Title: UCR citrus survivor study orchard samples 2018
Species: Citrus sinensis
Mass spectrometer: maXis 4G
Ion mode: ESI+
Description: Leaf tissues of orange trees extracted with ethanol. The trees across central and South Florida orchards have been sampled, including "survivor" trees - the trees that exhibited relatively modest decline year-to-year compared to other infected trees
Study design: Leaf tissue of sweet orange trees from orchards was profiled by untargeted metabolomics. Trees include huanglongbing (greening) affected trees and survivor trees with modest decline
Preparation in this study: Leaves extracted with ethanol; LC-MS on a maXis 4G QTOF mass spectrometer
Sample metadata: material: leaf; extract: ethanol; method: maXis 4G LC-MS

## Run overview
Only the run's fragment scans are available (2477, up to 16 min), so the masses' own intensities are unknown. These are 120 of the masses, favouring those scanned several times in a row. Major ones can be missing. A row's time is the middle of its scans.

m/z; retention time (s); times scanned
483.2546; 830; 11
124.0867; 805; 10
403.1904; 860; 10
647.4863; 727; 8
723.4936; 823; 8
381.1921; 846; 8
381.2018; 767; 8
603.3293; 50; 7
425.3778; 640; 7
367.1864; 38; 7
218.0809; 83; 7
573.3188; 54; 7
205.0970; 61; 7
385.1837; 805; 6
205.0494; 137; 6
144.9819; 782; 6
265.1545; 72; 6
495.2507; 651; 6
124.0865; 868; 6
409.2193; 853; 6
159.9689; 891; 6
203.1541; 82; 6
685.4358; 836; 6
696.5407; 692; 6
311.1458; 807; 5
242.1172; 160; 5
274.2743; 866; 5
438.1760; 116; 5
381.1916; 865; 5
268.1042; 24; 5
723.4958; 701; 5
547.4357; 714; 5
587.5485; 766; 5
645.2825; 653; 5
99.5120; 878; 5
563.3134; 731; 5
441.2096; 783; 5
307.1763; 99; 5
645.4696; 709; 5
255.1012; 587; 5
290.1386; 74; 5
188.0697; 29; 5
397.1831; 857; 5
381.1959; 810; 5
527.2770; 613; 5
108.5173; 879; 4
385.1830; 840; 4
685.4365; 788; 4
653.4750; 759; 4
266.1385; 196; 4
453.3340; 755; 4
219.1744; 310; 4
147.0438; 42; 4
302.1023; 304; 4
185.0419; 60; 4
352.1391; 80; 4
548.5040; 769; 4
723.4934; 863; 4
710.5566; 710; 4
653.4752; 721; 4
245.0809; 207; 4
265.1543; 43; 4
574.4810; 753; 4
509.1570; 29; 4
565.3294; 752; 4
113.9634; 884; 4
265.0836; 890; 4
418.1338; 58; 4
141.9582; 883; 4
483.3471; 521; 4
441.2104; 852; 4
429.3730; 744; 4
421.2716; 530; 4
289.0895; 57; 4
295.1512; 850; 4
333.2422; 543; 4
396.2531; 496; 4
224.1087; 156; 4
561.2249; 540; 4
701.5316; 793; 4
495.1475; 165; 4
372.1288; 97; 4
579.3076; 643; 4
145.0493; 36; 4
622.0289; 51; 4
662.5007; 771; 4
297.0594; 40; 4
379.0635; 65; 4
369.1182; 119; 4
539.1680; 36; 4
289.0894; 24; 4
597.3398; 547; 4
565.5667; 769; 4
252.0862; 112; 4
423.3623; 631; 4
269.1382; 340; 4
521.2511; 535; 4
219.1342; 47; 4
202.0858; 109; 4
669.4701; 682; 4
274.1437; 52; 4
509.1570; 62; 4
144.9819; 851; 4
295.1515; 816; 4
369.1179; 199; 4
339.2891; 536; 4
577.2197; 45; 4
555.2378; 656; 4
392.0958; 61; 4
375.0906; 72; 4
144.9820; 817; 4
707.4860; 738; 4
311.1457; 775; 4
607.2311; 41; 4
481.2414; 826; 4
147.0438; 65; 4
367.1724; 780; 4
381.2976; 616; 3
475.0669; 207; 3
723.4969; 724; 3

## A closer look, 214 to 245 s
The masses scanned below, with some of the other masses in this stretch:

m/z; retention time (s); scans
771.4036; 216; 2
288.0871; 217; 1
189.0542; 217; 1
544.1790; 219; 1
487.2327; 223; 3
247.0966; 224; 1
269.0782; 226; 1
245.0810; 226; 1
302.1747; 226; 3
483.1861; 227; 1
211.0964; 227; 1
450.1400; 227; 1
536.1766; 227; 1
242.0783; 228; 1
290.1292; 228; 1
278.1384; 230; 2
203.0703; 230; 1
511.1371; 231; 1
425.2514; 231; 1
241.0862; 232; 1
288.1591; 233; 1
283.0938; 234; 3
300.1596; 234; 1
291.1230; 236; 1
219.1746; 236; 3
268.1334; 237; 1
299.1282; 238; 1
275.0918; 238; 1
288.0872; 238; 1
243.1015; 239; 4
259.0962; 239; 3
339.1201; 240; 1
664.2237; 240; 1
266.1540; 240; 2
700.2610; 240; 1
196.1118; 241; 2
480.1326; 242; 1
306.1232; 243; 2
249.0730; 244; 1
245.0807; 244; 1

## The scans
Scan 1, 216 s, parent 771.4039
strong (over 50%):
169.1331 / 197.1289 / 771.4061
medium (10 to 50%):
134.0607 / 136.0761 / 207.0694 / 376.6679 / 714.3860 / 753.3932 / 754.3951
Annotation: Tentative composition C37H55N8O10+. Estimated probability 0.59.
Assigned peaks: m/z 136.0761 C8H10NO+; m/z 169.1331 C9H17N2O+; m/z 197.1289 C10H17N2O2+; m/z 753.3932 C37H53N8O9+ loss of H2O; m/z 771.4061 precursor

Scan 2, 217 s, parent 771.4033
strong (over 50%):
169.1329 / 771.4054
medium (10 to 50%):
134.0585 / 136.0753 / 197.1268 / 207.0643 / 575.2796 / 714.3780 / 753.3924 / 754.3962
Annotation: Neutral losses: H2O to 753.3924. Small ions: 136.0753 C8H10NO+.

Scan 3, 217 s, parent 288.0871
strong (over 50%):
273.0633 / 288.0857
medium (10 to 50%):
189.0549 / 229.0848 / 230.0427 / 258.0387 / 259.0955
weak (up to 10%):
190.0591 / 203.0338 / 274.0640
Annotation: Tentative composition C15H14NO5+. Estimated probability 0.69.
Assigned peaks: m/z 189.0549 C11H9O3+ loss of C4H5NO2; m/z 203.0338 C11H7O4+ loss of C4H7NO; m/z 229.0848 C14H13O3+ loss of CHNO2; m/z 258.0387 C13H8NO5+ loss of C2H6; m/z 273.0633 C14H11NO5+•; m/z 288.0857 precursor
Candidates for C15H13NO5 [M+H]+, with the chance of each: Citrusinine II, COc1c(O)cc(O)c2c(=O)c3cccc(O)c3n(C)c12 (31%); Grandisine III, COc1c(O)ccc2c(=O)c3c(O)cc(O)cc3n(C)c12 (6%); none of these (63%)

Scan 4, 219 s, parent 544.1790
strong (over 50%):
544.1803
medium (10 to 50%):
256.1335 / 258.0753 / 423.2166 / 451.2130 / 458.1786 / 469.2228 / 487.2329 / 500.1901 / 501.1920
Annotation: C25H31NNaO11+; most likely C25H31NO11 as [M+Na]+. No structure assigned. This ion alone may not settle the call. Estimated probability 0.72.
Assigned peaks: m/z 256.1335 C16H18NO2+; m/z 258.0753 C14H12NO4+; m/z 458.1786 C22H29NNaO8+ loss of C3H2O3; m/z 500.1901 C24H31NNaO9+ loss of CO2; m/z 544.1803 precursor

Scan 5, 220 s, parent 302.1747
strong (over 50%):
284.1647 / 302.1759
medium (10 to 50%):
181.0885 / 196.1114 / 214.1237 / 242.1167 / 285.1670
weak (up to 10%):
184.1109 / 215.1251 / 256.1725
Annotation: C18H24NO3+; most likely C18H23NO3 as [M+H]+. No structure assigned. Estimated probability 0.92.
Assigned peaks: m/z 181.0885 C13H11N+•; m/z 184.1109 C13H14N+; m/z 196.1114 C14H14N+; m/z 242.1167 C15H16NO2+ loss of C3H8O; m/z 284.1647 C18H22NO2+ loss of H2O; m/z 302.1759 precursor

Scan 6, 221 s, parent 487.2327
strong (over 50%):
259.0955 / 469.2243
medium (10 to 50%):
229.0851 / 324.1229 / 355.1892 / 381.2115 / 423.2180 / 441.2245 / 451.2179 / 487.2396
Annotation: Tentative composition C27H35O8+.

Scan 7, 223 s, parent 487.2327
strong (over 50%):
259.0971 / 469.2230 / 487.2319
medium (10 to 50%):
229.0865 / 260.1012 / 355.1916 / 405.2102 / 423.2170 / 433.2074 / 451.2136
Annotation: Tentative composition C28H31N4O4+. Estimated probability 0.57.
Assigned peaks: m/z 229.0865 C14H13O3+; m/z 355.1916 C23H23N4+; m/z 423.2170 C27H27N4O+ loss of CH2O2 + H2O; m/z 451.2136 C28H27N4O2+ loss of 2 H2O; m/z 469.2230 C28H29N4O3+ loss of H2O; m/z 487.2319 precursor

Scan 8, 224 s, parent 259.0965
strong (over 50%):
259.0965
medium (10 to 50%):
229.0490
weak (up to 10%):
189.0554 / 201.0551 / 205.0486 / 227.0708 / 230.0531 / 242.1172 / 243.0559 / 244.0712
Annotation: C15H15O4+; most likely C15H14O4 as [M+H]+. No structure assigned. Estimated probability 0.89. Class: Coumarins and derivatives.
Assigned peaks: m/z 201.0551 C12H9O3+ loss of C3H6O; m/z 205.0486 C11H9O4+ loss of C4H6; m/z 227.0708 C14H11O3+ loss of CH4O; m/z 229.0490 C13H9O4+ loss of C2H6; m/z 244.0712 C14H12O4+•; m/z 259.0965 precursor
Candidates for C15H14O4 [M+H]+, with the chance of each: Xanthoxyletin, COc1c2c(cc3oc(=O)ccc13)OC(C)(C)C=C2 (24%); 5-Methoxyseselin, COc1cc2c(c3oc(=O)ccc13)C=CC(C)(C)O2 (7%); none of these (69%)

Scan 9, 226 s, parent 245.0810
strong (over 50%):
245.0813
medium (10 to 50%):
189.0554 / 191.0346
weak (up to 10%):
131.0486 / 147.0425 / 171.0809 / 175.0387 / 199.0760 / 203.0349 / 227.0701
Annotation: The ion is C14H13O4+. This scan alone may not settle the call.

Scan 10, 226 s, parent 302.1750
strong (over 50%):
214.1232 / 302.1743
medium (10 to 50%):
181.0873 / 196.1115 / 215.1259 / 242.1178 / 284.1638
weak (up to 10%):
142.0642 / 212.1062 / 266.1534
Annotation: C18H24NO3+; most likely C18H23NO3 as [M+H]+. No structure assigned. Estimated probability 0.93.
Assigned peaks: m/z 142.0642 C10H8N+; m/z 181.0873 C13H11N+•; m/z 196.1115 C14H14N+; m/z 212.1062 C14H14NO+ loss of C4H10O2; m/z 214.1232 C14H16NO+ loss of C4H8O2; m/z 242.1178 C15H16NO2+ loss of C3H8O; m/z 266.1534 C18H20NO+ loss of 2 H2O; m/z 284.1638 C18H22NO2+ loss of H2O; m/z 302.1743 precursor

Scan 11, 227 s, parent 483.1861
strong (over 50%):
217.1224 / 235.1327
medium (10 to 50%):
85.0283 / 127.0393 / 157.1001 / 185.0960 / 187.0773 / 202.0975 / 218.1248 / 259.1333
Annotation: C23H31O11+; most likely C23H30O11 as [M+H]+. No structure assigned. Estimated probability 0.85.
Assigned peaks: m/z 85.0283 C4H5O2+; m/z 127.0393 C6H7O3+; m/z 157.1001 C12H13+; m/z 185.0960 C13H13O+; m/z 202.0975 C13H14O2+•; m/z 217.1224 C14H17O2+; m/z 235.1327 C14H19O3+; m/z 259.1333 C16H19O3+

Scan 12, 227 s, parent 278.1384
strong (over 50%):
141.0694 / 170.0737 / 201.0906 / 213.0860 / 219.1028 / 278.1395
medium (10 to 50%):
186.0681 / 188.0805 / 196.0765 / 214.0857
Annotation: The ion is C15H20NO4+. This scan alone may not settle the call. Estimated probability 0.98.
Assigned peaks: m/z 141.0694 C11H9+; m/z 186.0681 C12H10O2+•; m/z 201.0906 C13H13O2+ loss of C2H7NO2; m/z 214.0857 C13H12NO2+; m/z 278.1395 precursor

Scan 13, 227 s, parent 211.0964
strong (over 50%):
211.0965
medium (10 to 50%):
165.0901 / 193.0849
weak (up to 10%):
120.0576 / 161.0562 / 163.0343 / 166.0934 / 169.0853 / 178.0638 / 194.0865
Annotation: C11H15O4+; most likely C11H14O4 as [M+H]+. No structure assigned. This scan alone may not settle the call. Estimated probability 0.90.
Assigned peaks: m/z 165.0901 C10H13O2+ loss of CH2O2; m/z 169.0853 C9H13O3+ loss of C2H2O; m/z 193.0849 C11H13O3+ loss of H2O; m/z 211.0965 precursor
Candidates for C11H14O4 [M+H]+, with the chance of each: Methylxanthoxylin, COc1cc(OC)c(C(C)=O)c(O)c1C (32%); Bancroftinone, COc1cc(O)c(C(C)=O)c(OC)c1C (14%); Dehydromadisone, CCc1c(O)cc(OC)c(C(C)=O)c1O (3%); none of these (51%)

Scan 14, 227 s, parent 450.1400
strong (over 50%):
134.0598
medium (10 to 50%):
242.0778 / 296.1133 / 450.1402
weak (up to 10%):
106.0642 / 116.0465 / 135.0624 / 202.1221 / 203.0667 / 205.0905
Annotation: C21H24NO10+; most likely C21H23NO10 as [M+H]+. No structure assigned. This scan alone may not settle the call. Estimated probability 0.88.
Assigned peaks: m/z 106.0642 C7H8N+; m/z 134.0598 C8H8NO+; m/z 202.1221 C13H16NO+; m/z 242.0778 C11H14O6+•; m/z 296.1133 C14H18NO6+; m/z 450.1402 precursor

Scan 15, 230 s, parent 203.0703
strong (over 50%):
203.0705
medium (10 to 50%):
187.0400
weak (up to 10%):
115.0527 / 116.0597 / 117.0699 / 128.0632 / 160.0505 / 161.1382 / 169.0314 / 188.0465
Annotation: Tentative composition C12H11O3+. This scan alone may not settle the call.

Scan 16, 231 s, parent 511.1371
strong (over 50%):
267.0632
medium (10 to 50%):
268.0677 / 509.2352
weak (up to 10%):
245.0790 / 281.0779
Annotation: The ion is C28H24NaO8+. This ion alone may not settle the call. Estimated probability 0.91.
Assigned peaks: m/z 267.0632 C14H12NaO4+

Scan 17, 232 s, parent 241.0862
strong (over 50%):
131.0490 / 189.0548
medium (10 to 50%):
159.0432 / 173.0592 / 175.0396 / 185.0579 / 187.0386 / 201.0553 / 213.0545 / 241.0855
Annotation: The ion is C15H13O3+. Estimated probability 0.99.
Assigned peaks: m/z 131.0490 C9H7O+; m/z 159.0432 C10H7O2+ loss of C5H6O; m/z 173.0592 C11H9O2+ loss of C4H4O; m/z 187.0386 C11H7O3+ loss of C4H6; m/z 189.0548 C11H9O3+ loss of C4H4; m/z 213.0545 C13H9O3+ loss of C2H4; m/z 241.0855 precursor

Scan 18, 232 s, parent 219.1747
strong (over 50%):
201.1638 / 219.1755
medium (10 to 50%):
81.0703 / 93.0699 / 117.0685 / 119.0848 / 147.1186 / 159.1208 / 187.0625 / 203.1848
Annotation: Tentative formulas, best first: C15H23O+, score 0.91. Assuming C15H23O+: assigned ions: 201.1638 C15H21+, 119.0848 C9H11+, 93.0699 C7H9+, 81.0703 C6H9+. Neutral losses: H2O to 201.1638.

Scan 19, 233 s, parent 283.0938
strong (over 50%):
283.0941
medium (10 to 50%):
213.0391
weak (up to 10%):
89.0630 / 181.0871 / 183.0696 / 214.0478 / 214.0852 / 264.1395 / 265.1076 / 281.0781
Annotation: The ion is C15H16NaO4+. This ion alone may not settle the call.

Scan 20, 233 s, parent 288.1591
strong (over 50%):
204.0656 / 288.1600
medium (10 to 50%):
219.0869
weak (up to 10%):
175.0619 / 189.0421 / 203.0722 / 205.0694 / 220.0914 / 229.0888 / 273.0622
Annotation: C17H22NO3+; most likely C17H21NO3 as [M+H]+. No structure assigned. Estimated probability 0.83.
Assigned peaks: m/z 204.0656 C11H10NO3+ loss of C6H12; m/z 288.1600 precursor

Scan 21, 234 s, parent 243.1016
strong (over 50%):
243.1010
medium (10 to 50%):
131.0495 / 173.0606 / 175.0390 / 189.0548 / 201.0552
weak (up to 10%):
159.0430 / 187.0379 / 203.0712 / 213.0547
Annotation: The ion is C15H15O3+. Estimated probability 1.00.
Assigned peaks: m/z 131.0495 C9H7O+; m/z 159.0430 C10H7O2+ loss of C5H8O; m/z 175.0390 C10H7O3+ loss of C5H8; m/z 187.0379 C11H7O3+ loss of C4H8; m/z 189.0548 C11H9O3+ loss of C4H6; m/z 213.0547 C13H9O3+ loss of C2H6; m/z 243.1010 precursor

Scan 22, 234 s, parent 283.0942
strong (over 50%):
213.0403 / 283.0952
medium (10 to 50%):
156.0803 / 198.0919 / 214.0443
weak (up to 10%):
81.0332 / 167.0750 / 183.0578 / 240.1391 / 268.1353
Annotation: Small ions: 81.0332 C5H5O+.

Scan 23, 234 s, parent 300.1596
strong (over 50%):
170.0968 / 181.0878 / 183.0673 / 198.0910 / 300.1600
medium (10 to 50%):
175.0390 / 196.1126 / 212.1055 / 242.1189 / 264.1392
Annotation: The ion is C18H22NO3+. Estimated probability 0.96.
Assigned peaks: m/z 170.0968 C12H12N+; m/z 175.0390 C10H7O3+; m/z 181.0878 C13H11N+•; m/z 183.0673 C12H9NO+•; m/z 196.1126 C14H14N+; m/z 198.0910 C13H12NO+; m/z 212.1055 C14H14NO+ loss of C4H8O2; m/z 300.1600 precursor

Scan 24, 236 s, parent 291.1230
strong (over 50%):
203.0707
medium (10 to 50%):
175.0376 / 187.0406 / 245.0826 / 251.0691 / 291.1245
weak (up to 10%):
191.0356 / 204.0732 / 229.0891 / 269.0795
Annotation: Tentative composition C16H19O5+. This scan alone may not settle the call. Estimated probability 0.86.
Assigned peaks: m/z 175.0376 C10H7O3+; m/z 203.0707 C12H11O3+ loss of C4H8O2; m/z 291.1245 precursor

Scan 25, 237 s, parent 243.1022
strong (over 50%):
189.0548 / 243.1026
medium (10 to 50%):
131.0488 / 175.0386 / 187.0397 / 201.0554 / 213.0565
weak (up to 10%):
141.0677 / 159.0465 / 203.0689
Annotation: Tentative formulas, best first: C15H15O3+, score 0.35. Neutral losses: C3H6 to 201.0554, C4H8 to 187.0397, C5H8 to 175.0386.

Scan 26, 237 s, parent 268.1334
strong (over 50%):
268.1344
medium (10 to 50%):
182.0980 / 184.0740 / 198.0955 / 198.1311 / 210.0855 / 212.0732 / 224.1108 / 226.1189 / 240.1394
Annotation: Neutral losses: CO to 240.1394.

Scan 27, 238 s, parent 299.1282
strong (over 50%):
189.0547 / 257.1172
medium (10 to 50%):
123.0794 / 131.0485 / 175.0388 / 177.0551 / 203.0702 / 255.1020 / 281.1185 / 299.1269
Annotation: The ion is C18H19O4+. Estimated probability 0.99.
Assigned peaks: m/z 123.0794 C8H11O+; m/z 131.0485 C9H7O+; m/z 175.0388 C10H7O3+; m/z 177.0551 C10H9O3+; m/z 189.0547 C11H9O3+; m/z 203.0702 C12H11O3+ loss of C6H8O; m/z 255.1020 C16H15O3+ loss of C2H4O; m/z 257.1172 C16H17O3+ loss of C2H2O; m/z 299.1269 precursor

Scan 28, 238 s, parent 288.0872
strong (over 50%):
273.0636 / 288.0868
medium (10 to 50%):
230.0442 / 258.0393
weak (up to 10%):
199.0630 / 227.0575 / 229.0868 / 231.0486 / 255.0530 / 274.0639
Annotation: C15H14NO5+; most likely C15H13NO5 as [M+H]+. No structure assigned. Estimated probability 0.99.
Assigned peaks: m/z 227.0575 C13H9NO3+•; m/z 230.0442 C12H8NO4+ loss of C3H6O; m/z 255.0530 C14H9NO4+•; m/z 258.0393 C13H8NO5+ loss of C2H6; m/z 273.0636 C14H11NO5+•; m/z 288.0868 precursor
Candidates for C15H13NO5 [M+H]+, with the chance of each: Citrusinine II, COc1c(O)cc(O)c2c(=O)c3cccc(O)c3n(C)c12 (24%); COc1c(O)cc(OC)c2c(=O)c3cccc(O)c3[nH]c12 (in silico) (5%); none of these (71%)

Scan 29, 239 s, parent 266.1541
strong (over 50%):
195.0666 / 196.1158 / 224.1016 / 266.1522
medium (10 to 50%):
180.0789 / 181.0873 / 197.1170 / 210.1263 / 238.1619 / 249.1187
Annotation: C18H20NO+; most likely C18H19NO as [M+H]+. No structure assigned.

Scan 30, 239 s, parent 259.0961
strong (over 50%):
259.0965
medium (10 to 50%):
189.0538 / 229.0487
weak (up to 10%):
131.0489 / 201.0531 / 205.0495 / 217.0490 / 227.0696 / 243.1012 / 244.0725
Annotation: The ion is C15H15O4+. Estimated probability 1.00.
Assigned peaks: m/z 131.0489 C9H7O+; m/z 189.0538 C11H9O3+ loss of C4H6O; m/z 205.0495 C11H9O4+ loss of C4H6; m/z 217.0490 C12H9O4+ loss of C3H6; m/z 227.0696 C14H11O3+ loss of CH4O; m/z 229.0487 C13H9O4+ loss of C2H6; m/z 244.0725 C14H12O4+•; m/z 259.0965 precursor

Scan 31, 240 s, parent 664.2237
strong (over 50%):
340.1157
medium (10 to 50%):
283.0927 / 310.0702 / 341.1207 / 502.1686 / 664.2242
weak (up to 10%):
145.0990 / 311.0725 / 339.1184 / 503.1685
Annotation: Neutral losses: C6H10O5 to 502.1686, C12H20O10 to 340.1157.

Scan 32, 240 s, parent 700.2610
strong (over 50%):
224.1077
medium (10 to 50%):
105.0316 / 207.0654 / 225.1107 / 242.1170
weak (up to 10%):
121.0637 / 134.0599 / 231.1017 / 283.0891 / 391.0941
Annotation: Best formula C35H32F3N9O4 as [M+H]+; not identified further.
Assigned peaks: m/z 105.0316 C5H3N3+•; m/z 134.0599 C8H8NO+

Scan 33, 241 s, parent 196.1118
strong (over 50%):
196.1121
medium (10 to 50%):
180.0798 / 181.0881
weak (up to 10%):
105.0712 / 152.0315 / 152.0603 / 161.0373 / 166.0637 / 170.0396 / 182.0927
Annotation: C14H14N+; most likely C14H13N as [M+H]+. No structure assigned. This scan alone may not settle the call. Estimated probability 0.76.
Assigned peaks: m/z 180.0798 C13H10N+ loss of CH4; m/z 181.0881 C13H11N+•; m/z 196.1121 precursor

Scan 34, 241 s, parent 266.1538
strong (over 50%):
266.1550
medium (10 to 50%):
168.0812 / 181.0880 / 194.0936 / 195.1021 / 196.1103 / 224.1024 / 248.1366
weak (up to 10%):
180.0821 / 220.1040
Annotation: Small ions: 168.0812 C12H10N+.

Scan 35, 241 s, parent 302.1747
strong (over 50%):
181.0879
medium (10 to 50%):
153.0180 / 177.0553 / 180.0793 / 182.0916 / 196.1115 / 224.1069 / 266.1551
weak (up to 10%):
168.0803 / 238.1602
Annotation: C18H24NO3+; most likely C18H23NO3 as [M+H]+. No structure assigned. Estimated probability 0.93.
Assigned peaks: m/z 168.0803 C12H10N+; m/z 181.0879 C13H11N+•; m/z 196.1115 C14H14N+; m/z 224.1069 C15H14NO+

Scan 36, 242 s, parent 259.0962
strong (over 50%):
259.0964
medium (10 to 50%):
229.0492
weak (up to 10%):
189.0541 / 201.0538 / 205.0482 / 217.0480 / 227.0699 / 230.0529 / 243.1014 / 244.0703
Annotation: The ion is C15H15O4+. Estimated probability 1.00. Class: Coumarins and derivatives.
Assigned peaks: m/z 189.0541 C11H9O3+ loss of C4H6O; m/z 201.0538 C12H9O3+ loss of C3H6O; m/z 205.0482 C11H9O4+ loss of C4H6; m/z 217.0480 C12H9O4+ loss of C3H6; m/z 227.0699 C14H11O3+ loss of CH4O; m/z 229.0492 C13H9O4+ loss of C2H6; m/z 259.0964 precursor

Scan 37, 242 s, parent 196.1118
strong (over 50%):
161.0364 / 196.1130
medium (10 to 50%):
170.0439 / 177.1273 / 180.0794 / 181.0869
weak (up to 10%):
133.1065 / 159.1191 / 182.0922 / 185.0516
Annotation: The ion is C14H14N+. This scan alone may not settle the call.

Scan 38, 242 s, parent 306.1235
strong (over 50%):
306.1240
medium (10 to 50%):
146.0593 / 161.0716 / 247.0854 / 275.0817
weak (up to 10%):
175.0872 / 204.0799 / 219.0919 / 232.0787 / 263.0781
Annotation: Tentative composition C18H16N3O2+. Estimated probability 0.66.
Assigned peaks: m/z 146.0593 C9H8NO+; m/z 204.0799 C15H10N+; m/z 219.0919 C15H11N2+ loss of C3H5NO2; m/z 247.0854 C16H11N2O+ loss of C2H5NO; m/z 275.0817 C17H11N2O2+ loss of CH5N; m/z 306.1240 precursor

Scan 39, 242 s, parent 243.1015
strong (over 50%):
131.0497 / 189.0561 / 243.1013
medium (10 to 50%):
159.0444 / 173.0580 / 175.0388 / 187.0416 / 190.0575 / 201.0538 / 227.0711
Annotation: C15H15O3+; most likely C15H14O3 as [M+H]+. No structure assigned.

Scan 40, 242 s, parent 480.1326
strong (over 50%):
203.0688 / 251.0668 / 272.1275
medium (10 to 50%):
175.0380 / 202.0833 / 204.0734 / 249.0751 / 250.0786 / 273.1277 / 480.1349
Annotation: Unknown.

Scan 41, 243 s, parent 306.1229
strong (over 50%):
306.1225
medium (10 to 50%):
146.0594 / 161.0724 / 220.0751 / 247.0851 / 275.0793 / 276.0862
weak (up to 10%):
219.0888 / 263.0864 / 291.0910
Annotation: Neutral losses: CH5N to 275.0793.

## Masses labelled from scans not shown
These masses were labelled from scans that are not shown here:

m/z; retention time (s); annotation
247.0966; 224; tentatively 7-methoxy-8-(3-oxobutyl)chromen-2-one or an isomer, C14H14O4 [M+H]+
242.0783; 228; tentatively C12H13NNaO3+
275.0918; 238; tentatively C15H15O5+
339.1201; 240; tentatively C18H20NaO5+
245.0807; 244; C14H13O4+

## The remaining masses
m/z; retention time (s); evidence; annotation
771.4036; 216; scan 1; tentatively C37H55N8O10+
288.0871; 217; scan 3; tentatively C15H14NO5+
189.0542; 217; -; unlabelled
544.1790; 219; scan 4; probably C25H31NO11 [M+Na]+
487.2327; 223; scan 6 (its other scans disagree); tentatively C27H35O8+
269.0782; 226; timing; probably [M+Na]+ of the molecule that gives 247.0966 (tentatively 7-methoxy-8-(3-oxobutyl)chromen-2-one or an isomer)
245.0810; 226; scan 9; probably C14H13O4+
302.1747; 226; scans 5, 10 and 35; probably C18H23NO3 [M+H]+
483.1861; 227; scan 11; probably C23H30O11 [M+H]+
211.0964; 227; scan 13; probably C11H14O4 [M+H]+
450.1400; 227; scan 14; probably C21H23NO10 [M+H]+
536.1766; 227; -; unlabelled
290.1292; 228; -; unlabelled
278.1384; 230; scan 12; probably C15H20NO4+
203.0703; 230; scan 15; tentatively C12H11O3+
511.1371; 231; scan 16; probably C28H24NaO8+
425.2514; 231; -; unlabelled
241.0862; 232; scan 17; C15H13O3+
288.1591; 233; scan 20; probably C17H21NO3 [M+H]+
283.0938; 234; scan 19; probably C15H16NaO4+
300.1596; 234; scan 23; C18H22NO3+
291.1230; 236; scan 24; tentatively C16H19O5+
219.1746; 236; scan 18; unlabelled
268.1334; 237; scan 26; unlabelled
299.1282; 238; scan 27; C18H19O4+
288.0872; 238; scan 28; probably C15H13NO5 [M+H]+
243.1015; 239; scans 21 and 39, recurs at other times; probably C15H14O3 [M+H]+ (perhaps background, or a peak's tail)
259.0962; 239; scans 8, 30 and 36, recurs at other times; probably C15H14O4 [M+H]+ (perhaps background, or a peak's tail)
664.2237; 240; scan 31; unlabelled
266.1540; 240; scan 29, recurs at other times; probably C18H19NO [M+H]+ (perhaps background, or a peak's tail)
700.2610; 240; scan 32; probably C35H32F3N9O4 [M+H]+
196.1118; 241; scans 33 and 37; probably C14H13N [M+H]+
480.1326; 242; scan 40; unlabelled
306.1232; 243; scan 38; tentatively C18H16N3O2+
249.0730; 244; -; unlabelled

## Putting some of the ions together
- At 224 s, 2 masses probably come from one molecule, tentatively 7-methoxy-8-(3-oxobutyl)chromen-2-one or an isomer (C14H14O4): 247.0966 [M+H]+ and 269.0782 [M+Na]+.